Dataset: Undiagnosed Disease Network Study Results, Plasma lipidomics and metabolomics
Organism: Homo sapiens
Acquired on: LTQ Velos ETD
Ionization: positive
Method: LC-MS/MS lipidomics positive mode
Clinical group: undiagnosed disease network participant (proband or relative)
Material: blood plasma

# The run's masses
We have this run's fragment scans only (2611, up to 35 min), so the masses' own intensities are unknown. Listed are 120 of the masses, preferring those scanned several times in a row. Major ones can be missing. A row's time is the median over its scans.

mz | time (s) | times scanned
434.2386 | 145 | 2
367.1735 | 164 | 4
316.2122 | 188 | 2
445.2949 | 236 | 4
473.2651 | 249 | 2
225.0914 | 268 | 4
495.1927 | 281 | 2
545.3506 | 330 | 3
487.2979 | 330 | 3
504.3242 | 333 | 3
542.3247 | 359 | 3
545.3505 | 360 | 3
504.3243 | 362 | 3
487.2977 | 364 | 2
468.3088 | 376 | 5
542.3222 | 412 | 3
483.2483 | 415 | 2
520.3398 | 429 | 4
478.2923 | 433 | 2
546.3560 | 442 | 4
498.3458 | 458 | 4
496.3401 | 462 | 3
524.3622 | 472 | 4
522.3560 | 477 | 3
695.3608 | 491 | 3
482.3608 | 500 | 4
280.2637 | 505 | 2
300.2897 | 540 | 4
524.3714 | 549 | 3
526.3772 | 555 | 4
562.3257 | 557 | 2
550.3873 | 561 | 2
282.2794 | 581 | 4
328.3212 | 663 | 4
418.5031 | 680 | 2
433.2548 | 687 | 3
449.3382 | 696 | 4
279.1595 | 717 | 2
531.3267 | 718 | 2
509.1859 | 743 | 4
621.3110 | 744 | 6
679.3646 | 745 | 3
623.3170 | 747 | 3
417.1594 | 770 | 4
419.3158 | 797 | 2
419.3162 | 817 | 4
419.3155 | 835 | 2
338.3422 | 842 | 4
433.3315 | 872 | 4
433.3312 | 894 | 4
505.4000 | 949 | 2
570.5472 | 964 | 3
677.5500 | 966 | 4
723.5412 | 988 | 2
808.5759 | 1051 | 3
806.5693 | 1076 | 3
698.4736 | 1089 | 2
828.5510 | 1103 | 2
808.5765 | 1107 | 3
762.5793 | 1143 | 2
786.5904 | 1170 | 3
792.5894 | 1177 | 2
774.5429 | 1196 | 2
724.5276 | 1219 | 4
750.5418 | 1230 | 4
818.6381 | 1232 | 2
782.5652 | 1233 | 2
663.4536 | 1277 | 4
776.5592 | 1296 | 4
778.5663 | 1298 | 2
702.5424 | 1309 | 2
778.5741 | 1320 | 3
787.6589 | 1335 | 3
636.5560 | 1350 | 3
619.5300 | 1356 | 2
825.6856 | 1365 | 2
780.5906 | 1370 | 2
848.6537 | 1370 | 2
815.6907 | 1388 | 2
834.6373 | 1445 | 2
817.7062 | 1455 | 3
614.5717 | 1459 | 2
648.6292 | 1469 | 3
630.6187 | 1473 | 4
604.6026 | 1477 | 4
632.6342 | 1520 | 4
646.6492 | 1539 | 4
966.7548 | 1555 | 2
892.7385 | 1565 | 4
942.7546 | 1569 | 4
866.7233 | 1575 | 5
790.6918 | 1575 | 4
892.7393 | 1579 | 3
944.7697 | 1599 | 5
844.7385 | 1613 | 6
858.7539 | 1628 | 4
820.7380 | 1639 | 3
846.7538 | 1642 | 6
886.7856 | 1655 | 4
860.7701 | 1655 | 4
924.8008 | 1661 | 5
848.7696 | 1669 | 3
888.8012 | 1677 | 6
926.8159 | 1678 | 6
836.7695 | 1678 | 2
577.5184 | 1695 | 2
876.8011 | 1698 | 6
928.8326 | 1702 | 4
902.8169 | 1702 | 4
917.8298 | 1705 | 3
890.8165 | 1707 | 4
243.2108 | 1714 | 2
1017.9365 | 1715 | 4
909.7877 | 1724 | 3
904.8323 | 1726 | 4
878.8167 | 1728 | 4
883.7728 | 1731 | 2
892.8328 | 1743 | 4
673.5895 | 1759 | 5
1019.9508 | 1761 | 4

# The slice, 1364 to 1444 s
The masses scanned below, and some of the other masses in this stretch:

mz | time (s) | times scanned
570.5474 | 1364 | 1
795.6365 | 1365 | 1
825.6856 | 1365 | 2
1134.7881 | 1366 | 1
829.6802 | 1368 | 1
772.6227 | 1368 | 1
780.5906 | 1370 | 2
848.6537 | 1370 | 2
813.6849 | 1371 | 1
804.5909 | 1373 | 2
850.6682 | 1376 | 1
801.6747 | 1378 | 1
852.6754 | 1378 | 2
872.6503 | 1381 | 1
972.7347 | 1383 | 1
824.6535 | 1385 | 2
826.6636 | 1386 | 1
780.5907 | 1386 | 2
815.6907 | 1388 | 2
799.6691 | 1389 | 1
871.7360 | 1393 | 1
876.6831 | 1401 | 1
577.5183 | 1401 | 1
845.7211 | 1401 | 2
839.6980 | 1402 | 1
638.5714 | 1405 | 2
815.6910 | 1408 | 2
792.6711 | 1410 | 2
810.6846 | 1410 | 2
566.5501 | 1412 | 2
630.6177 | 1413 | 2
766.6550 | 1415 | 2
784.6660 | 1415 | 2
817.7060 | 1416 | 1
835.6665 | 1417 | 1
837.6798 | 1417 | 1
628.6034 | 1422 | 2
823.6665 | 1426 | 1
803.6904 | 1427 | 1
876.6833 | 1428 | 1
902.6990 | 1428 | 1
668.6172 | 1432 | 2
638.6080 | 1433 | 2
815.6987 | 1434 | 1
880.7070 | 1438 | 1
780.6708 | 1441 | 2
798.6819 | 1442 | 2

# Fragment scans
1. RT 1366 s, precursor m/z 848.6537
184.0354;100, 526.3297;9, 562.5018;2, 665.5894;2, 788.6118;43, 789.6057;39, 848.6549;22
Ion formula probably C50H91NO7P+. A better scan would help confirm this.

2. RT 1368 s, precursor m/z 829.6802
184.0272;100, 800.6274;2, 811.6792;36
Ion formula probably C47H94N2O7P+. A better scan would help confirm this.

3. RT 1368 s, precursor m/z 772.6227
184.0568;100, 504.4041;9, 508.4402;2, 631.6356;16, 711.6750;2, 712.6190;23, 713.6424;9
Ion formula probably C44H87NO7P+. A better scan would help confirm this.

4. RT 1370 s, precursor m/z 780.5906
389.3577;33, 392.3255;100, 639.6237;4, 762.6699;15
Ion formula probably C45H83NO7P+. A better scan would help confirm this.

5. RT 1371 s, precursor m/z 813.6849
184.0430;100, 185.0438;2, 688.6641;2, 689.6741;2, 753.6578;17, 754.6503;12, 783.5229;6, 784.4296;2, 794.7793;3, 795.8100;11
Tentatively the lipid SM 42:2;O2 (C47H93N2O6P, [M+H]+). (p = 0.66).
Annotated peaks:
m/z 754.6503 C45H89NO5P+

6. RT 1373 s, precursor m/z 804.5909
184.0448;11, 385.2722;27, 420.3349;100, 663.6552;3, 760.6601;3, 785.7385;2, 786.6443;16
The ion is C47H83NO7P+. (p = 0.98) Class: Glycerophospholipids. A better scan would help confirm this.

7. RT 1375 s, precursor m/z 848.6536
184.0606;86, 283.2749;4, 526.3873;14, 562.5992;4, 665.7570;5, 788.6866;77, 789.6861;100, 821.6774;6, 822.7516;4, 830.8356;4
Ion formula probably C50H91NO7P+. A better scan would help confirm this.

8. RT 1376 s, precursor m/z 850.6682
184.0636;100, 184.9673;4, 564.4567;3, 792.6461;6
Ion formula probably C50H93NO7P+. A better scan would help confirm this.

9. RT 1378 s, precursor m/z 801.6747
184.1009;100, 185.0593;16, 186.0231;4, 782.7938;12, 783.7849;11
Tentatively the lipid SM 41:2;O2 (C46H91N2O6P, [M+H]+). The selected precursor is its M+2 isotope peak. (p = 0.56)

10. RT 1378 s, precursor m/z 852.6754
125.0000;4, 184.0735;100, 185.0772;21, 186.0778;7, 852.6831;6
Probably PC O-42:5, C50H92NO7P, as [M+H]+. The selected precursor is its M+2 isotope peak. (p = 0.73)

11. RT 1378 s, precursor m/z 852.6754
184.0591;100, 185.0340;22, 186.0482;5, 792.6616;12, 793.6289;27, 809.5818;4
Ion formula probably C50H93NO7P+. The selected precursor is its M+2 isotope peak.

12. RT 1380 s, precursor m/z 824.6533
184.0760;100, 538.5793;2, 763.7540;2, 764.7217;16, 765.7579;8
Likely formula C48H90NO7P ([M+H]+, ion C48H91NO7P+). (p = 0.85). Class: Glycerophospholipids.
Annotated peaks:
m/z 184.0760 C12H10NO+

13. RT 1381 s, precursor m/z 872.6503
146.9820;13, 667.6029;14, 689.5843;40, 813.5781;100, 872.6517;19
Likely formula C50H92NO7P ([M+Na]+, ion C50H92NNaO7P+). (p = 0.97). Class: Glycerophospholipids.
Annotated peaks:
m/z 146.9820 C2H5NaO4P+
m/z 813.5781 C47H83NaO7P+
m/z 872.6517 C50H92NNaO7P+ precursor

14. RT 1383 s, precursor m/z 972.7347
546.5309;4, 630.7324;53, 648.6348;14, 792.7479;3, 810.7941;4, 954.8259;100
Ion formula probably C54H102NO13+. A better scan would help confirm this. Much of the strong signal is not assigned to this ion.

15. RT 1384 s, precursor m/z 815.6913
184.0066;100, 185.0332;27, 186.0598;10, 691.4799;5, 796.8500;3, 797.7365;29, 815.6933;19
Ion formula probably C47H94N2O6P+. The selected precursor is its M+2 isotope peak. (p = 0.53)

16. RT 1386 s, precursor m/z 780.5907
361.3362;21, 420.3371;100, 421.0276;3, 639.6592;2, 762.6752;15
Ion formula probably C45H83NO7P+. (p = 0.82)

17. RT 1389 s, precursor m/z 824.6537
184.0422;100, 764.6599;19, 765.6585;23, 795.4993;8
Ion formula probably C48H91NO7P+. A better scan would help confirm this.

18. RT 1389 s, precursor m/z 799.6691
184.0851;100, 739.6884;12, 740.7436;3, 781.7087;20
Likely formula C46H91N2O6P ([M+H]+, ion C46H92N2O6P+). A better scan would help confirm this. (p = 0.74)

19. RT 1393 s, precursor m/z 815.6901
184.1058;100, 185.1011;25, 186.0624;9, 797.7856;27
Ion formula probably C47H94N2O6P+. The selected precursor is its M+2 isotope peak.

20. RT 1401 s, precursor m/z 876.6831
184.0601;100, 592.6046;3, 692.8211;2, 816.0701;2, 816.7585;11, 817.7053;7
Tentatively the lipid PC O-44:6 (C52H94NO7P, [M+H]+). A better scan would help confirm this. (p = 0.64).
Annotated peaks:
m/z 184.0601 C8H10NO4+

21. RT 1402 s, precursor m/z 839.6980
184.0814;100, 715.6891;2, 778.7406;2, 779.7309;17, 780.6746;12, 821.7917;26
Ion formula probably C49H96N2O6P+.

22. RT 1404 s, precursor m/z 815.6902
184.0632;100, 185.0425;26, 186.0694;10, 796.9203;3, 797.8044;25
Tentatively the lipid SM 42:2;O2 (C47H93N2O6P, [M+H]+). The selected precursor is its M+2 isotope peak. (p = 0.54)

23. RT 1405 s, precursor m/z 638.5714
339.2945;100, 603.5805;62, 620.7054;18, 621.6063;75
The ion is C39H76NO5+. A better scan would help confirm this. Much of the strong signal is not assigned to this ion.

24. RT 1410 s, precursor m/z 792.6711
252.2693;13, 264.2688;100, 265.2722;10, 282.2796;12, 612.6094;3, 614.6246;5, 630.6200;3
Probably HexCer 42:2;O2, C48H91NO8, as [M+H-H2O]+. (p = 0.82).
Annotated peaks:
m/z 252.2693 C17H34N+
m/z 264.2688 C18H34N+
m/z 282.2796 C18H36NO+
m/z 614.6246 C42H80NO+

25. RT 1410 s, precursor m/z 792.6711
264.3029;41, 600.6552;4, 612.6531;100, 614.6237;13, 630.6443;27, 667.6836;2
The ion is C48H90NO7+. A better scan would help confirm this.

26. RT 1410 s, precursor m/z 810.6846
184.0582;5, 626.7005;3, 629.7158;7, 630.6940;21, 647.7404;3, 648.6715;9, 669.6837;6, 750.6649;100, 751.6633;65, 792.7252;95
Ion formula probably C48H92NO8+. A better scan would help confirm this.

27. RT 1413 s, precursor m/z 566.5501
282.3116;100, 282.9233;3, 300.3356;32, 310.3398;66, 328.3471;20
Ion formula probably C36H72NO3+. A better scan would help confirm this. Much of the strong signal is not assigned to this ion.

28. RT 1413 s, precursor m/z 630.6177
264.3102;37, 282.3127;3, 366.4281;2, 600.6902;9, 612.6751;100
The ion is C42H80NO2+. A better scan would help confirm this. Much of the strong signal is not assigned to this ion.

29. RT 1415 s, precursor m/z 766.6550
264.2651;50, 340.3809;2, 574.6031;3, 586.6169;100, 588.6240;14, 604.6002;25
The ion is C46H88NO7+. A better scan would help confirm this.

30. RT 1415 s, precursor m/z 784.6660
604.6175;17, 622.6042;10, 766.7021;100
The ion is C46H90NO8+. A better scan would help confirm this. Much of the strong signal is not assigned to this ion.

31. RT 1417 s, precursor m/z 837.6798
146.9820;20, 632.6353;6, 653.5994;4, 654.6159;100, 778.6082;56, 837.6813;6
Probably SM 42:1;O2, C47H95N2O6P, as [M+Na]+. (p = 0.87).
Annotated peaks:
m/z 146.9820 C2H5NaO4P+
m/z 632.6353 C42H82NO2+
m/z 778.6082 C44H86NNaO6P+
m/z 837.6813 C47H95N2NaO6P+ precursor

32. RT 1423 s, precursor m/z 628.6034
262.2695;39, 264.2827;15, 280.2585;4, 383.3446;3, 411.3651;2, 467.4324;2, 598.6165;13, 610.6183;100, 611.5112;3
The ion is C42H78NO2+. A better scan would help confirm this. Much of the strong signal is not assigned to this ion.

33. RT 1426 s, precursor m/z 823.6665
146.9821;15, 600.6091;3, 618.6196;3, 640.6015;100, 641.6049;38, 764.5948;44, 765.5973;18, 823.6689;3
Likely formula C46H93N2O6P ([M+Na]+, ion C46H93N2NaO6P+). (p = 0.89). Class: Sphingolipids.
Annotated peaks:
m/z 146.9821 C2H5NaO4P+
m/z 764.5948 C43H84NNaO6P+
m/z 823.6689 C46H93N2NaO6P+ precursor

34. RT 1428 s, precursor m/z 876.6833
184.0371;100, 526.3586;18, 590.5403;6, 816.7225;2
Probably PC O-44:6, C52H94NO7P, as [M+H]+. A better scan would help confirm this. (p = 0.75).
Annotated peaks:
m/z 184.0371 C4H11NO5P+

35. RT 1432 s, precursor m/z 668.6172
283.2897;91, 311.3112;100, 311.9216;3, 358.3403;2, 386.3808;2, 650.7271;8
Ion formula probably C41H82NO5+. A better scan would help confirm this.

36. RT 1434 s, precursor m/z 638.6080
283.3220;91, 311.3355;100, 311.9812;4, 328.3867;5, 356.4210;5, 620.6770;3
Ion formula probably C40H80NO4+. A better scan would help confirm this.

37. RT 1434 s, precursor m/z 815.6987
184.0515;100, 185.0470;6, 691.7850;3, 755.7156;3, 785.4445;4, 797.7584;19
Likely formula C47H95N2O6P ([M+H]+, ion C47H96N2O6P+). (p = 0.83) Class: Sphingolipids. A better scan would help confirm this.

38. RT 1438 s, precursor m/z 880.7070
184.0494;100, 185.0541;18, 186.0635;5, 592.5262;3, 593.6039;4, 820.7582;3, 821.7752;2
Ion formula probably C52H97NO7P+. The selected precursor is its M+2 isotope peak. (p = 0.59)

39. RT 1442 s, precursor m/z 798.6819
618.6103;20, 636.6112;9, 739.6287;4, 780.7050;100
The ion is C47H92NO8+. A better scan would help confirm this. Much of the strong signal is not assigned to this ion.

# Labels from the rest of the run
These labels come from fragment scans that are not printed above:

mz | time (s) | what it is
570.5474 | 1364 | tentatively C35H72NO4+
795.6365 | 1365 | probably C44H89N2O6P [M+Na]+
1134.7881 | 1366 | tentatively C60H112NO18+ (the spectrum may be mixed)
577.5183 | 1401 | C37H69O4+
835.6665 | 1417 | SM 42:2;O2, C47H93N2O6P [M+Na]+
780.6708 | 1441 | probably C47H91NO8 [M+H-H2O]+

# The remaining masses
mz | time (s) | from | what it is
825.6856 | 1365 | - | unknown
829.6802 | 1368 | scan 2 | tentatively C47H94N2O7P+
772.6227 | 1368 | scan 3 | tentatively C44H87NO7P+
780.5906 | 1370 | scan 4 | tentatively C45H83NO7P+
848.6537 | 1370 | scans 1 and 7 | tentatively C50H91NO7P+
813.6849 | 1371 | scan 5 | tentatively SM 42:2;O2, C47H93N2O6P [M+H]+
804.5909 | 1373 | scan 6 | probably C47H83NO7P+
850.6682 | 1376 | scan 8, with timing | probably [M+H]+ of the molecule that gives 872.6503 (C50H92NO7P)
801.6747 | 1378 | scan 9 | perhaps an isotope peak of C46H92N2O6P+
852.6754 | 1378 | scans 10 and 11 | perhaps an isotope peak of C50H93NO7P+
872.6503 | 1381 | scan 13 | probably C50H92NO7P [M+Na]+
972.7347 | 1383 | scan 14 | tentatively C54H102NO13+ (the spectrum may be mixed)
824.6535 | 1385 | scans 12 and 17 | probably C48H90NO7P [M+H]+
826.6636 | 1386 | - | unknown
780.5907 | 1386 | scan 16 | tentatively C45H83NO7P+
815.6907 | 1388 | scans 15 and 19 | perhaps an isotope peak of C47H94N2O6P+
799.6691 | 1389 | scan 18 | probably C46H91N2O6P [M+H]+
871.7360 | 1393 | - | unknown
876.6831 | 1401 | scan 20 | tentatively PC O-44:6, C52H94NO7P [M+H]+
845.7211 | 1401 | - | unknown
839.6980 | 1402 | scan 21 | tentatively C49H96N2O6P+
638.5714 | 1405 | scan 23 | probably C39H76NO5+ (the spectrum may be mixed)
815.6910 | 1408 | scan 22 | perhaps an isotope peak of C47H94N2O6P+
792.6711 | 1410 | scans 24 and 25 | likely HexCer 42:2;O2, C48H91NO8 [M+H-H2O]+
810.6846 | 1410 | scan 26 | tentatively C48H92NO8+
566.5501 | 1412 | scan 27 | tentatively C36H72NO3+ (the spectrum may be mixed)
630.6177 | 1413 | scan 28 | probably C42H80NO2+ (the spectrum may be mixed)
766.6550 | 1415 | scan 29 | probably C46H88NO7+
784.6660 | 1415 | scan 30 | probably C46H90NO8+ (the spectrum may be mixed)
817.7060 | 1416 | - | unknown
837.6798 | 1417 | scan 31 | likely SM 42:1;O2, C47H95N2O6P [M+Na]+
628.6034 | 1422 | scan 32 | probably C42H78NO2+ (the spectrum may be mixed)
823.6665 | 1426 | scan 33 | probably C46H93N2O6P [M+Na]+
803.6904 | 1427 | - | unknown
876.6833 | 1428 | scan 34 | likely PC O-44:6, C52H94NO7P [M+H]+
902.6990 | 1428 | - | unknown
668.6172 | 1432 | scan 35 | tentatively C41H82NO5+
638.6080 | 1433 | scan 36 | tentatively C40H80NO4+
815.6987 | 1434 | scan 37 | probably C47H95N2O6P [M+H]+
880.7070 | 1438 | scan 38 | perhaps an isotope peak of C52H97NO7P+
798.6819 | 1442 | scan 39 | probably C47H92NO8+ (the spectrum may be mixed)

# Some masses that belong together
- At 1381 s, 2 masses probably come from one molecule, C50H92NO7P: 872.6503 [M+Na]+ and 850.6682 [M+H]+.